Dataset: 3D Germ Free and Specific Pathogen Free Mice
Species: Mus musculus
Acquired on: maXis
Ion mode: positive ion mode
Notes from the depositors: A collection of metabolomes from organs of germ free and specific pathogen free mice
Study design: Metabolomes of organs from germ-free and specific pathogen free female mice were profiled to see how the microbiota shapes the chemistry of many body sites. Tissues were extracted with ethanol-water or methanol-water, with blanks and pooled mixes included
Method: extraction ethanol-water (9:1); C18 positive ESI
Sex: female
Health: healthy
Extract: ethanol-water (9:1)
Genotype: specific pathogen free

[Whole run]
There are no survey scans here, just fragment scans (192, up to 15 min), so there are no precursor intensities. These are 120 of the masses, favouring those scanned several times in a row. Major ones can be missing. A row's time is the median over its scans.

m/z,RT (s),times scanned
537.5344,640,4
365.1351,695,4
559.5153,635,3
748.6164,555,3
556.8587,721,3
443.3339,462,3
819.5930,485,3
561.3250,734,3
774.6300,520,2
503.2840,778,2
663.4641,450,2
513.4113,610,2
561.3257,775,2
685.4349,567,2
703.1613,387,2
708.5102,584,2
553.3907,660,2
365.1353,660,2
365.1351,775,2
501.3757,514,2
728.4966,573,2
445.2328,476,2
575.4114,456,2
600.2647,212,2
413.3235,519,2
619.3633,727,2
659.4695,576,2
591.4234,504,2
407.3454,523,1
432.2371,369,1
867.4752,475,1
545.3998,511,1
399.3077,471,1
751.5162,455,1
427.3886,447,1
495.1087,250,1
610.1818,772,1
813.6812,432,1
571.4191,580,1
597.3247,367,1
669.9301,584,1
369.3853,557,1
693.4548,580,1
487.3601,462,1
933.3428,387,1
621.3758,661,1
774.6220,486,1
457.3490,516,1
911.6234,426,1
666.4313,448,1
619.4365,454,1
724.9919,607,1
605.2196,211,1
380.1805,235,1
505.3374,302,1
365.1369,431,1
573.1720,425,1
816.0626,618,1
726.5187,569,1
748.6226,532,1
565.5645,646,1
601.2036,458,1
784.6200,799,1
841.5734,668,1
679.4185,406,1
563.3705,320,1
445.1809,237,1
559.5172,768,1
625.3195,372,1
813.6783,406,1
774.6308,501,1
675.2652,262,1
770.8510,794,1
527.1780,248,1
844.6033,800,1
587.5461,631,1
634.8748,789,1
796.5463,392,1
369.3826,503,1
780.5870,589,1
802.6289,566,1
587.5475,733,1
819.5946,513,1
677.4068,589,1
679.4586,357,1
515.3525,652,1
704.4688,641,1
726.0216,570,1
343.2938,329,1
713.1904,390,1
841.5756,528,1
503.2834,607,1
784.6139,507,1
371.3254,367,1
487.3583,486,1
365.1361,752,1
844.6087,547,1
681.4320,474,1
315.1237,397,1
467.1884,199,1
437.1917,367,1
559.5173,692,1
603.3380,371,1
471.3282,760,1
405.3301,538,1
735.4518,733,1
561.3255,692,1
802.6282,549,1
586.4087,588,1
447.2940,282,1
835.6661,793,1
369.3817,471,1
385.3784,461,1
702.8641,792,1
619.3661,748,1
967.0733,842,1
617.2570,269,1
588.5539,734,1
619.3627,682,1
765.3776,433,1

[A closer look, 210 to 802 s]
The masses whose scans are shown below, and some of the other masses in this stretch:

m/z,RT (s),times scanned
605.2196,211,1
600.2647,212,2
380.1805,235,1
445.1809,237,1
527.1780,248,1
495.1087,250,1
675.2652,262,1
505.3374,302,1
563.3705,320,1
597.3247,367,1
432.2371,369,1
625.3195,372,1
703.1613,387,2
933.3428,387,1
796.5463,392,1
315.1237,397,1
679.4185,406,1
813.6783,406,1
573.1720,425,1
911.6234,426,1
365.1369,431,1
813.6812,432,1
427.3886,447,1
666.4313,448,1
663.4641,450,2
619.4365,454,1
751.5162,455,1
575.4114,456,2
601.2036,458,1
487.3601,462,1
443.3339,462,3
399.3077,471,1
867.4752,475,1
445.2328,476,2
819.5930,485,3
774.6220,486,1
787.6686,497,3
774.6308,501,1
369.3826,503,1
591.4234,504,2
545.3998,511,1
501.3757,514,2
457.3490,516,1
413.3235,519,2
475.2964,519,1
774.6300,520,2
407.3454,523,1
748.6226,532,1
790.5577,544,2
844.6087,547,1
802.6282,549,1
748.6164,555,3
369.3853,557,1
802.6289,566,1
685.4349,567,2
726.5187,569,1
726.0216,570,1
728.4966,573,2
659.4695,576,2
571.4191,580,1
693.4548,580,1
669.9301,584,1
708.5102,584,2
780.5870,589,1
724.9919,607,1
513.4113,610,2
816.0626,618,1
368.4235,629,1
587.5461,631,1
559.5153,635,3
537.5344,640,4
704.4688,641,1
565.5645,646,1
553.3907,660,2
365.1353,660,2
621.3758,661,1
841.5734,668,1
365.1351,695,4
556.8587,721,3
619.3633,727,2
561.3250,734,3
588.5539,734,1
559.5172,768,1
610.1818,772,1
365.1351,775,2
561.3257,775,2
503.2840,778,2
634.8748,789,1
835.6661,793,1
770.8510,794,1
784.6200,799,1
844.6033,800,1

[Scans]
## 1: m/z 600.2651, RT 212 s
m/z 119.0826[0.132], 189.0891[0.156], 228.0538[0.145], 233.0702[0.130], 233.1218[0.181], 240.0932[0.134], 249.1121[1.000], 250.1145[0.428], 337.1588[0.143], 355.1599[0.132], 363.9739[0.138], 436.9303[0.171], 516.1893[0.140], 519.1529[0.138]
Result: Ion formula C28H42NO13+; adduct and structure open. A better scan would help confirm this.

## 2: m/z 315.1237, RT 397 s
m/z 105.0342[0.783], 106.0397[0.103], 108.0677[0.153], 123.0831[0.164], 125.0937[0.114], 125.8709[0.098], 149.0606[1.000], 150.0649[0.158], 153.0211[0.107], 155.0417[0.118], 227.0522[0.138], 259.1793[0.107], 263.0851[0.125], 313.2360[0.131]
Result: Tentatively Diethylene glycol dibenzoate, O=C(OCCOCCOC(=O)c1ccccc1)c1ccccc1 (C18H18O5, [M+H]+).
Annotated peaks: 105.0342: C7H5O+ | 149.0606: C9H9O2+

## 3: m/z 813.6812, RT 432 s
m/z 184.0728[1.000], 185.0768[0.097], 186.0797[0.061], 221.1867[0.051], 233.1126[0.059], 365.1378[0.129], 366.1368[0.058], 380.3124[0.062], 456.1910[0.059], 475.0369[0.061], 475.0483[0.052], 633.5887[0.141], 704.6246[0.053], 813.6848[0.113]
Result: SM 42:2;O2, C47H93N2O6P, [M+H]+; sphingomyelin by its class-specific fragments.
Annotated peaks: 184.0728: C5H15NO4P+ | 221.1867: C10H25N2O3+ | 813.6848: C47H94N2O6P+ precursor

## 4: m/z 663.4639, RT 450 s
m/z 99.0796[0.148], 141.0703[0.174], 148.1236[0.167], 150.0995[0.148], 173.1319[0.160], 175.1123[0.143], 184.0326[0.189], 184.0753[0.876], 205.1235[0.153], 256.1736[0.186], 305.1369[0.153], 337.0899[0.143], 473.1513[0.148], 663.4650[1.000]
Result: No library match. Formula: undetermined. Low-mass fragments fit 173.1319 C13H17+, 141.0703 C11H9+.

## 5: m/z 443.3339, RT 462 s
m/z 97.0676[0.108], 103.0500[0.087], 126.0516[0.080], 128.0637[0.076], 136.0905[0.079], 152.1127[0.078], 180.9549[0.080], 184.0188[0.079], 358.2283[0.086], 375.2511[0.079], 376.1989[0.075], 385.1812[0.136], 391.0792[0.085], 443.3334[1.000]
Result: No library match. Formula: undetermined. Low-mass fragments fit 103.0500 C3H7N2O2+.

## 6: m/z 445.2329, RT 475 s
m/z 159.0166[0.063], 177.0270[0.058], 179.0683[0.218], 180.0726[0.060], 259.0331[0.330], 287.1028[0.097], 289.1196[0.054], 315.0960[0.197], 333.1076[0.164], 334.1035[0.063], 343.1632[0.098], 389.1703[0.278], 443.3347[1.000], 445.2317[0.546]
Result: Tentative composition C20H39NaO7P+.
Annotated peaks: 179.0683: C8H12NaO3+ | 259.0331: C8H13NaO6P+ | 287.1028: C11H21NaO5P+ | 289.1196: C13H22O5P+ | 315.0960: C12H21NaO6P+ | 333.1076: C12H23NaO7P+ | 343.1632: C15H29NaO5P+ | 389.1703: C16H31NaO7P+ (C4H8 lost) | 445.2317: C20H39NaO7P+ precursor

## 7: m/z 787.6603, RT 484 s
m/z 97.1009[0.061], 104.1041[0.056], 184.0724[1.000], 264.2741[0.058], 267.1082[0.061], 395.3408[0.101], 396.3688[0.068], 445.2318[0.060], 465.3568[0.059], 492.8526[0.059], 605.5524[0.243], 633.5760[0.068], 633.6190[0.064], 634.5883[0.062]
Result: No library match. Formula: undetermined. Low-mass fragments fit 97.1009 C7H13+.

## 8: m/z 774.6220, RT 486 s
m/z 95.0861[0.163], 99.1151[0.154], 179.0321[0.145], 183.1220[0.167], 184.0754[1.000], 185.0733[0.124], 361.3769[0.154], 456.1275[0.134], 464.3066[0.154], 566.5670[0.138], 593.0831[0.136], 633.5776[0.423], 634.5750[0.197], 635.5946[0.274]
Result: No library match. Formula: undetermined. Low-mass fragments fit 95.0861 C7H11+.

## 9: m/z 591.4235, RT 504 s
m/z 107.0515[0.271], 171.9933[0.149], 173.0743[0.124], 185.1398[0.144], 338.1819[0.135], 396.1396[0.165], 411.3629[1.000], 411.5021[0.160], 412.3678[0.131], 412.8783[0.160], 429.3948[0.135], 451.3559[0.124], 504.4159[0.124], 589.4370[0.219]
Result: Tentative composition C35H59O7+. Some main peaks are unassigned, so the spectrum may be mixed.

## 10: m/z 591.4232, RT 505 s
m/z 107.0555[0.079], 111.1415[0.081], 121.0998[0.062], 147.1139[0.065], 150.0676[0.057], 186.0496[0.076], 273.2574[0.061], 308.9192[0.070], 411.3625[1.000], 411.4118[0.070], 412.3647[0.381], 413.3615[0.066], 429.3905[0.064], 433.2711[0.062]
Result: Tentative composition C35H59O7+.
Annotated peaks: 273.2574: C20H33+ | 411.3625: C29H47O+ | 413.3615: C25H49O4+

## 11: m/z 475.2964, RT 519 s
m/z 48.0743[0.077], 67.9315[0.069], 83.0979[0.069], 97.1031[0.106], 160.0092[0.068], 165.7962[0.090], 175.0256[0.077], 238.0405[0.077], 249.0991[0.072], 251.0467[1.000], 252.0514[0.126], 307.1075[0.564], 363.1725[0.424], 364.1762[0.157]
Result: Tentative composition C28H44O4P+. Class: Organic phosphoric acids and derivatives.
Annotated peaks: 251.0467: C12H12O4P+ | 307.1075: C16H20O4P+ | 363.1725: C20H28O4P+
Possible structures for C28H43O4P [M+H]+ (probability): bis(4-tert-butylphenyl) 2-ethylhexyl phosphate, CCCCC(CC)COP(=O)(Oc1ccc(C(C)(C)C)cc1)Oc1ccc(C(C)(C)C)cc1: 0.19 | CC(C)(C)CC(C)(C)c1ccc(OP(=O)(O)Oc2ccc(C(C)(C)CC(C)(C)C)cc2)cc1: 0.16 | bis(2,4-ditert-butylphenyl) hydrogen phosphate, CC(C)(C)c1ccc(OP(=O)(O)Oc2ccc(C(C)(C)C)cc2C(C)(C)C)c(C(C)(C)C)c1: 0.05 | not listed: 0.60

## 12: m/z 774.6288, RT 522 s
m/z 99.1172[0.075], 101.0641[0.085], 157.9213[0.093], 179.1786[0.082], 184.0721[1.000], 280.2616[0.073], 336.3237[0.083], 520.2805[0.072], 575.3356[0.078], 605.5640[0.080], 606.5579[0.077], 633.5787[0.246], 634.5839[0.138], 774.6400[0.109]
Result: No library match. Formula: undetermined. Low-mass fragments fit 99.1172 C7H15+.

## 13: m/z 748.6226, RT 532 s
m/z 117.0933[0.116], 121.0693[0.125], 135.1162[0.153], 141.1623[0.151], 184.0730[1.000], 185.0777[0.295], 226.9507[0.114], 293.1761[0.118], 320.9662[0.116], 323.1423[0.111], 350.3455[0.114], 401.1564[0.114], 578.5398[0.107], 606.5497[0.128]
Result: Level 3: PC O-34:0 | C42H86NO7P | [M+H]+.
Annotated peaks: 135.1162: C10H15+ | 184.0730: C5H15NO4P+ | 293.1761: C17H25O4+ | 578.5398: C41H70O+•

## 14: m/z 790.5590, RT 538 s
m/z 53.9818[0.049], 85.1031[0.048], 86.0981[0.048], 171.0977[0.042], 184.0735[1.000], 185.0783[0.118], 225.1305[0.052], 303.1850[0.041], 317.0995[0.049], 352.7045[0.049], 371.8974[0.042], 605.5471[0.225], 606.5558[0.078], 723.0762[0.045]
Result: Likely formula C42H80NO10P ([M+H]+, ion C42H81NO10P+).
Annotated peaks: 184.0735: C5H15NO4P+ | 317.0995: C10H22O9P+ | 605.5471: C39H73O4+ | 606.5558: C35H77NO4P+

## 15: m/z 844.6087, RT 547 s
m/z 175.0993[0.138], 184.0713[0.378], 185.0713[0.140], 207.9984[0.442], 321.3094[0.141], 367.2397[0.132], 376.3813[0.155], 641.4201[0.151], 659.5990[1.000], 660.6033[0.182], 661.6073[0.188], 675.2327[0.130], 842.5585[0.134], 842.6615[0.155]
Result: Fragments are those of a phosphatidylserine. Mass fits PS 40:2, C46H86NO10P, as [M+H]+. Sum composition; the individual chains are not resolved.
Annotated peaks: 175.0993: C11H13NO+• | 641.4201: C35H62O8P+ | 659.5990: C43H79O4+

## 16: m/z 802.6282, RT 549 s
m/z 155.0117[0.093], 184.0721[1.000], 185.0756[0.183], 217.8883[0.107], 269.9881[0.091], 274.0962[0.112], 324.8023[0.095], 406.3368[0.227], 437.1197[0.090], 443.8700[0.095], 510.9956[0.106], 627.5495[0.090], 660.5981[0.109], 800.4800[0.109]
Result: Fragments are those of a phosphatidylcholine. Mass fits PC 37:1, C45H88NO8P, as [M+H]+.
Annotated peaks: 274.0962: C12H19O5P+• | 627.5495: C38H76O4P+

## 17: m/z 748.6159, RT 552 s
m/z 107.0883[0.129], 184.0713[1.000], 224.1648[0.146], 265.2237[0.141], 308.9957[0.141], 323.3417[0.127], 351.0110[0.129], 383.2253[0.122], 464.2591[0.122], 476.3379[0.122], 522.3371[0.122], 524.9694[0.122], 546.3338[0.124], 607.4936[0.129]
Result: Tentative composition C42H87NO7P+. A better scan would help confirm this.

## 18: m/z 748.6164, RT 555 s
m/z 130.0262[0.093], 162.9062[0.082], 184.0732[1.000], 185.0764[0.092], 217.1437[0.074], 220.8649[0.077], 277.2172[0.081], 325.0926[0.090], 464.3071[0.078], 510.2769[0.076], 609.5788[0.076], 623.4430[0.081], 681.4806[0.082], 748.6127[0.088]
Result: Lipid: PC O-34:0 (C42H86NO7P, [M+H]+). Sum composition; the individual chains are not resolved.
Annotated peaks: 130.0262: CH9NO4P+ | 184.0732: C5H15NO4P+ | 217.1437: C11H21O4+ | 277.2172: C18H29O2+ | 609.5788: C39H77O4+ | 748.6127: C42H87NO7P+ precursor

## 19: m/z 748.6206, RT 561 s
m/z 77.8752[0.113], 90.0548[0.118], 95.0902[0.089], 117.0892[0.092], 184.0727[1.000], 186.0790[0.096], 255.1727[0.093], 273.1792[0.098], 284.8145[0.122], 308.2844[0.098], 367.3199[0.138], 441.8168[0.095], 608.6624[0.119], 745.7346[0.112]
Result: ether phosphatidylcholine; PC O-34:0; C42H86NO7P; [M+H]+. Only the total of carbons and double bonds is known.
Annotated peaks: 90.0548: C3H8NO2+ | 184.0727: C5H15NO4P+ | 255.1727: C11H28O4P+ | 367.3199: C23H43O3+

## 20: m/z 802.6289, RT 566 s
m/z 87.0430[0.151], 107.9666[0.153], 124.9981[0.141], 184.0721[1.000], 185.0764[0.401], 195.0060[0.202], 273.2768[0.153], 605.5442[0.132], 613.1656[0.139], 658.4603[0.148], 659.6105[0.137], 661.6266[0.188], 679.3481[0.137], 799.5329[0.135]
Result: Level 3: PC 37:1 | C45H88NO8P | [M+H]+. Sum composition; the individual chains are not resolved.
Annotated peaks: 195.0060: C5H8O6P+ | 658.4603: C36H67O8P+• | 659.6105: C40H84O4P+ | 661.6266: C40H86O4P+

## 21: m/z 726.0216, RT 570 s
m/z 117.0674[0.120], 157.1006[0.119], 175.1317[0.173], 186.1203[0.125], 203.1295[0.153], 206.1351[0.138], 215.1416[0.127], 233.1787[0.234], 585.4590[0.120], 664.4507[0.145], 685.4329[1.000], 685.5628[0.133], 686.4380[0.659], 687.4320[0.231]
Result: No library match. Formula: undetermined. Low-mass fragments fit 157.1006 C12H13+.

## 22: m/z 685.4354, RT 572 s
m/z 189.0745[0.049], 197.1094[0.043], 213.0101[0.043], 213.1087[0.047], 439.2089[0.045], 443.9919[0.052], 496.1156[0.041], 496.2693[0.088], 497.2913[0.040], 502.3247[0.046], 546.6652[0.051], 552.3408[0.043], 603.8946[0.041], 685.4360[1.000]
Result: Ion formula C42H63NaO4P+; adduct and structure open. Another ion of the same compound would help confirm this.

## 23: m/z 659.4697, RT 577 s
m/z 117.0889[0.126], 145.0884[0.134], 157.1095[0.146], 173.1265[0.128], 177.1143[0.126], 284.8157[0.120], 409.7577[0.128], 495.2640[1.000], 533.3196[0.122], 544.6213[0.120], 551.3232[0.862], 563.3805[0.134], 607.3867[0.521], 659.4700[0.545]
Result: Tentative composition C34H68NaO10+. Another ion of the same compound would help confirm this. Some main peaks are unassigned, so the spectrum may be mixed.

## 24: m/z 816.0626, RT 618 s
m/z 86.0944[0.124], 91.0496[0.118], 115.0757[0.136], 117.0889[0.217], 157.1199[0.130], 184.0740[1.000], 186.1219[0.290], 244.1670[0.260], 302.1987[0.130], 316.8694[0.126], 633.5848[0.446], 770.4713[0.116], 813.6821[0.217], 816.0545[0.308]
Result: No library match. Formula: undetermined. Low-mass fragments fit 115.0757 C6H11O2+.

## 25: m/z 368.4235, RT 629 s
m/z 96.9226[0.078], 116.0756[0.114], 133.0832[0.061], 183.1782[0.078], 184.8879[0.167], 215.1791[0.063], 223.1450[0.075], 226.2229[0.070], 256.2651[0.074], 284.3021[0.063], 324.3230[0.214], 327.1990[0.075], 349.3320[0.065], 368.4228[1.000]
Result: Tentative composition C25H54N+. A better scan would help confirm this.

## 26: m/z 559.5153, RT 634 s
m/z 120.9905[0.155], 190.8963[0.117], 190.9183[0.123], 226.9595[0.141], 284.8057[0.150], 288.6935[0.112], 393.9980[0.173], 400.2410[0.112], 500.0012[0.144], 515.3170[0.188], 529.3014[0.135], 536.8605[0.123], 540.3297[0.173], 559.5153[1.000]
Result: Tentative composition C34H68N2NaO2+. Another ion of the same compound would help confirm this. Some main peaks are unassigned, so the spectrum may be mixed.

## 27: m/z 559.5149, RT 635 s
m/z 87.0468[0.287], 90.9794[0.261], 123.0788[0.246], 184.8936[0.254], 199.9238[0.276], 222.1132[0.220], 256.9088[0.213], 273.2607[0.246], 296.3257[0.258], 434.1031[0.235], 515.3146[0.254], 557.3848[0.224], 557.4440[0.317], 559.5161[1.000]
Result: Tentative composition C34H68N2NaO2+. Another ion of the same compound would help confirm this. Some main peaks are unassigned, so the spectrum may be mixed.

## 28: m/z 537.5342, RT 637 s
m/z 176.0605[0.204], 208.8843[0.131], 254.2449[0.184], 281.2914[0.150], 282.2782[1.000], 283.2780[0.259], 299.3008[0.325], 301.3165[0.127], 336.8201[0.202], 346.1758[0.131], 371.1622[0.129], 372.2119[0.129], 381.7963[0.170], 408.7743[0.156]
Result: Tentative composition C34H69N2O2+. Some main peaks are unassigned, so the spectrum may be mixed.

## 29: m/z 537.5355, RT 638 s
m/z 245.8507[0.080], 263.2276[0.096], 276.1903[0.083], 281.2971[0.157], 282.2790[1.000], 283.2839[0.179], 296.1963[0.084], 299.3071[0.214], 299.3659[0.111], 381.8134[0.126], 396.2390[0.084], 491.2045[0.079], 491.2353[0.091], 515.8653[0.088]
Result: Tentative composition C34H69N2O2+.
Annotated peaks: 282.2790: C18H36NO+ | 299.3071: C18H39N2O+
Possible structures for C34H68N2O2 [M+H]+ (probability): N-[2-(hexadecanoylamino)ethyl]hexadecanamide, CCCCCCCCCCCCCCCC(=O)NCCNC(=O)CCCCCCCCCCCCCCC: 0.29 | 2-hexyl-N-[2-(2-hexyldecanoylamino)ethyl]decanamide, CCCCCCCCC(CCCCCC)C(=O)NCCNC(=O)C(CCCCCC)CCCCCCCC: 0.05 | not listed: 0.66

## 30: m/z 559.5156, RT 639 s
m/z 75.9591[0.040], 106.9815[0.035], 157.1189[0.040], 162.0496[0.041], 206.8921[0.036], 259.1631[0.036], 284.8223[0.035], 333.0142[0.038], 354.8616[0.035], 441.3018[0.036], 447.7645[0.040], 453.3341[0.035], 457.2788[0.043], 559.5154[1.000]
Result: Tentative composition C34H68N2NaO2+. Another ion of the same compound would help confirm this.

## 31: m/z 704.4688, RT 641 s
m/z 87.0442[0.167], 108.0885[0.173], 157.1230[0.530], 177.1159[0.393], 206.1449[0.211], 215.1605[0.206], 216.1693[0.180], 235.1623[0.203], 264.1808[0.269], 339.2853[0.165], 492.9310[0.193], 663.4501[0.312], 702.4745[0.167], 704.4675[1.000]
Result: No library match. Formula: undetermined. Low-mass fragments fit 157.1230 C9H17O2+, 87.0442 C4H7O2+.

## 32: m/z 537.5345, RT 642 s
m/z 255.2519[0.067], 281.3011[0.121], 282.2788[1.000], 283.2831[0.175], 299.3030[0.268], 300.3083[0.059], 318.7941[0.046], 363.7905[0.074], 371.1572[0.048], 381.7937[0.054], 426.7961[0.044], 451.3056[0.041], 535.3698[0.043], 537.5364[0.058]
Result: Likely formula C34H68N2O2 ([M+H]+, ion C34H69N2O2+).
Annotated peaks: 282.2788: C18H36NO+ | 537.5364: C34H69N2O2+ precursor
Possible structures for C34H68N2O2 [M+H]+ (probability): N-[2-(hexadecanoylamino)ethyl]hexadecanamide, CCCCCCCCCCCCCCCC(=O)NCCNC(=O)CCCCCCCCCCCCCCC: 0.32 | 2-hexyl-N-[2-(2-hexyldecanoylamino)ethyl]decanamide, CCCCCCCCC(CCCCCC)C(=O)NCCNC(=O)C(CCCCCC)CCCCCCCC: 0.04 | not listed: 0.64

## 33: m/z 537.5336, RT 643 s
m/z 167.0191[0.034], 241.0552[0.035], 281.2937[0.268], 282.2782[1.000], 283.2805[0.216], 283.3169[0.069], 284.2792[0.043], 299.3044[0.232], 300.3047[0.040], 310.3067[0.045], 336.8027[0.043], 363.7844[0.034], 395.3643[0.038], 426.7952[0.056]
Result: Likely formula C34H68N2O2 ([M+H]+, ion C34H69N2O2+). A better scan would help confirm this.
Annotated peaks: 281.2937: C18H37N2+ | 282.2782: C18H36NO+ | 299.3044: C18H39N2O+
Possible structures for C34H68N2O2 [M+H]+ (probability): N-[2-(hexadecanoylamino)ethyl]hexadecanamide, CCCCCCCCCCCCCCCC(=O)NCCNC(=O)CCCCCCCCCCCCCCC: 0.28 | 2-hexyl-N-[2-(2-hexyldecanoylamino)ethyl]decanamide, CCCCCCCCC(CCCCCC)C(=O)NCCNC(=O)C(CCCCCC)CCCCCCCC: 0.05 | not listed: 0.67

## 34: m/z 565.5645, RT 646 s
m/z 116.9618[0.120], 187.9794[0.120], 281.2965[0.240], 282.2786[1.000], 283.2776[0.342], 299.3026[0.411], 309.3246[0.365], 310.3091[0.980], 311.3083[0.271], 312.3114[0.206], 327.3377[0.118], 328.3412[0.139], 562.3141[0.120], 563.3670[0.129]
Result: Likely formula C36H72N2O2 ([M+H]+, ion C36H73N2O2+).
Annotated peaks: 281.2965: C18H37N2+ | 282.2786: C18H36NO+ | 309.3246: C20H41N2+ | 310.3091: C20H40NO+ | 327.3377: C20H43N2O+
Possible structures for C36H72N2O2 [M+H]+ (probability): N-[2-(hexadecanoylamino)ethyl]octadecanamide, CCCCCCCCCCCCCCCCCC(=O)NCCNC(=O)CCCCCCCCCCCCCCC: 0.29 | N-[4-(hexadecanoylamino)butyl]hexadecanamide, CCCCCCCCCCCCCCCC(=O)NCCCCNC(=O)CCCCCCCCCCCCCCC: 0.06 | not listed: 0.65

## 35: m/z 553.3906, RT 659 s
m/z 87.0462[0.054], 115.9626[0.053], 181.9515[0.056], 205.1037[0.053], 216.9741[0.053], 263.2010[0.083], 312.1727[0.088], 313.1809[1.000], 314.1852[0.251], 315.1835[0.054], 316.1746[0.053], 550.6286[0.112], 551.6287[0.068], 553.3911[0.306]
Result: Tentative composition C30H58NaO5S+. A better scan would help confirm this.
Annotated peaks: 205.1037: C13H17S+ | 263.2010: C17H27O2+ | 313.1809: C15H30NaO3S+ | 553.3911: C30H58NaO5S+ precursor
Possible structures for C30H58O5S [M+Na]+ (probability): Didodecyl 3,3'-sulphinylbispropionate, CCCCCCCCCCCCOC(=O)CC[S+]([O-])CCC(=O)OCCCCCCCCCCCC: 0.24 | not listed: 0.76

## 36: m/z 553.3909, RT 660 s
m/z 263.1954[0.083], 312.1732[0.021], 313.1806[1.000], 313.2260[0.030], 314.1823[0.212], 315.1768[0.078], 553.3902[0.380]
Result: Likely formula C30H58O5S ([M+Na]+, ion C30H58NaO5S+).
Annotated peaks: 313.1806: C15H30NaO3S+ | 553.3902: C30H58NaO5S+ precursor
Possible structures for C30H58O5S [M+Na]+ (probability): Didodecyl 3,3'-sulphinylbispropionate, CCCCCCCCCCCCOC(=O)CC[S+]([O-])CCC(=O)OCCCCCCCCCCCC: 0.37 | not listed: 0.63

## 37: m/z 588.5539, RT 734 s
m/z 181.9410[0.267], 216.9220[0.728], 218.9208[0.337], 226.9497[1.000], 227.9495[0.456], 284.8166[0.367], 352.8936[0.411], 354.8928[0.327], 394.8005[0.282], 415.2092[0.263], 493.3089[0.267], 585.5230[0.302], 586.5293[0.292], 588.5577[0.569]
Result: Likely inorganic or metal-containing ion.

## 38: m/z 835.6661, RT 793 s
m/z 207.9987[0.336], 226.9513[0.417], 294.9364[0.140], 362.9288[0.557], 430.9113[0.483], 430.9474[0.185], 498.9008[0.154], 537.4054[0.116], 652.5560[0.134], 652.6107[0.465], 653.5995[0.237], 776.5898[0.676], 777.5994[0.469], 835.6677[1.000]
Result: A weak lead: SM 42:2;O2, C47H93N2O6P, [M+Na]+.

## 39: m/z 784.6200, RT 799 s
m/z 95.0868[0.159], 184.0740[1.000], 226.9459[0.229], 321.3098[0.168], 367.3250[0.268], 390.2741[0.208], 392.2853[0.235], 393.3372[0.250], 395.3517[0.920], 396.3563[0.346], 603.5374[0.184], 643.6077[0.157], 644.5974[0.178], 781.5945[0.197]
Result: Tentative composition C45H87NO7P+.

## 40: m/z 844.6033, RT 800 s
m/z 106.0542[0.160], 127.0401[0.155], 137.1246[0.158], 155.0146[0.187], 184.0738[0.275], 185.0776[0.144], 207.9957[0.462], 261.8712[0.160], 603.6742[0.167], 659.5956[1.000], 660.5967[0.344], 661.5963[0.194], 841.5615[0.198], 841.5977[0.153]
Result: Fragments are those of a phosphatidylserine. Mass fits PS 40:2, C46H86NO10P, as [M+H]+.
Annotated peaks: 659.5956: C43H79O4+ | 661.5963: C39H81O7+

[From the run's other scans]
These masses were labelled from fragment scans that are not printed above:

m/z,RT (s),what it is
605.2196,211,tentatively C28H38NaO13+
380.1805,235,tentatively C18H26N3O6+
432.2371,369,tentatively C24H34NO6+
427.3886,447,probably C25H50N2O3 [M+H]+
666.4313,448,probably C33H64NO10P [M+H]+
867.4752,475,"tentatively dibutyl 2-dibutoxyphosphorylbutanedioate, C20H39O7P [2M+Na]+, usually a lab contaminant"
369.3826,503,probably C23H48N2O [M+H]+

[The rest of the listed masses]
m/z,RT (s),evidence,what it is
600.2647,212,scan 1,probably C28H42NO13+
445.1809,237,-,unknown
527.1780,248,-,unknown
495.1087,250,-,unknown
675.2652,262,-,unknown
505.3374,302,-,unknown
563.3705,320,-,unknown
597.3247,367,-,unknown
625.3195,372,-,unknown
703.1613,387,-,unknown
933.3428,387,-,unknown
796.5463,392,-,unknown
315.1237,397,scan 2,"tentatively Diethylene glycol dibenzoate, C18H18O5 [M+H]+, usually a lab contaminant"
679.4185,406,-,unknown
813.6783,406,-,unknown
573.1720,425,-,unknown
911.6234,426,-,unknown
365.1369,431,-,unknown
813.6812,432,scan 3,"SM 42:2;O2, C47H93N2O6P [M+H]+"
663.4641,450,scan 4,unknown
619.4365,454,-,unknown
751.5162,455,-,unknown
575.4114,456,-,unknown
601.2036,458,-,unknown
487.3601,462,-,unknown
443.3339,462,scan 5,unknown
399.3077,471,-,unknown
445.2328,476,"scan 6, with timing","probably [M+Na]+ of the molecule that gives 867.4752 (tentatively dibutyl 2-dibutoxyphosphorylbutanedioate), usually a lab contaminant"
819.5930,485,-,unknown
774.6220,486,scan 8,unknown
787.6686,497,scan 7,unknown
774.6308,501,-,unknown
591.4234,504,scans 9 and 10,tentatively C35H59O7+ (the spectrum may be mixed)
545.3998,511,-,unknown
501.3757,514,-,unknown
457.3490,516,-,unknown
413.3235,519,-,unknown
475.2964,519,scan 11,tentatively C28H44O4P+
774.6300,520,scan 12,unknown
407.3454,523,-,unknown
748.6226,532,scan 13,"PC O-34:0, C42H86NO7P [M+H]+"
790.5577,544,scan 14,probably C42H80NO10P [M+H]+
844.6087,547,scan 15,"PS 40:2, C46H86NO10P [M+H]+"
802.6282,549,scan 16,"PC 37:1, C45H88NO8P [M+H]+"
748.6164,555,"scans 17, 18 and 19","PC O-34:0, C42H86NO7P [M+H]+"
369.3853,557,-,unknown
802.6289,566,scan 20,"PC 37:1, C45H88NO8P [M+H]+"
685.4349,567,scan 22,probably C42H63NaO4P+
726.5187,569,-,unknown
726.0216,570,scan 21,unknown
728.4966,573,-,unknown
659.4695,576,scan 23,tentatively C34H68NaO10+ (the spectrum may be mixed)
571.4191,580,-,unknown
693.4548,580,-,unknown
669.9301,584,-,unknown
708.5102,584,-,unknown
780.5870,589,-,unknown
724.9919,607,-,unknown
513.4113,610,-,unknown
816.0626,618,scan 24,unknown
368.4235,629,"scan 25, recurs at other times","tentatively C25H54N+ (perhaps background, or a peak's tail)"
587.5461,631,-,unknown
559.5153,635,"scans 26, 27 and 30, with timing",probably [M+Na]+ of the molecule that gives 537.5344 (C34H68N2O2)
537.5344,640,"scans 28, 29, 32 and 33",probably C34H68N2O2 [M+H]+
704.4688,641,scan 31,unknown
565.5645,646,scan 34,probably C36H72N2O2 [M+H]+
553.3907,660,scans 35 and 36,probably C30H58O5S [M+Na]+
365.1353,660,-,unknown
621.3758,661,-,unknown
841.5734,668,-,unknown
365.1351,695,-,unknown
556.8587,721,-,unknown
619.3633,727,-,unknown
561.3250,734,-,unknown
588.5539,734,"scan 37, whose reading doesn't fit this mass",unknown
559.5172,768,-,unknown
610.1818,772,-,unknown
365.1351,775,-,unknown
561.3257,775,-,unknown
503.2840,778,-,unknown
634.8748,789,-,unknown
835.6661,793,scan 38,"tentatively SM 42:2;O2, C47H93N2O6P [M+Na]+"
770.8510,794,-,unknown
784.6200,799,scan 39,tentatively C45H87NO7P+
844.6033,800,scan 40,"PS 40:2, C46H86NO10P [M+H]+"

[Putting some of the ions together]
- At 475 s, 2 masses probably come from one molecule, tentatively dibutyl 2-dibutoxyphosphorylbutanedioate (C20H39O7P), usually a lab contaminant: 867.4752 [2M+Na]+ and 445.2328 [M+Na]+.
- At 640 s, 2 masses probably come from one molecule, C34H68N2O2: 537.5344 [M+H]+ and 559.5153 [M+Na]+.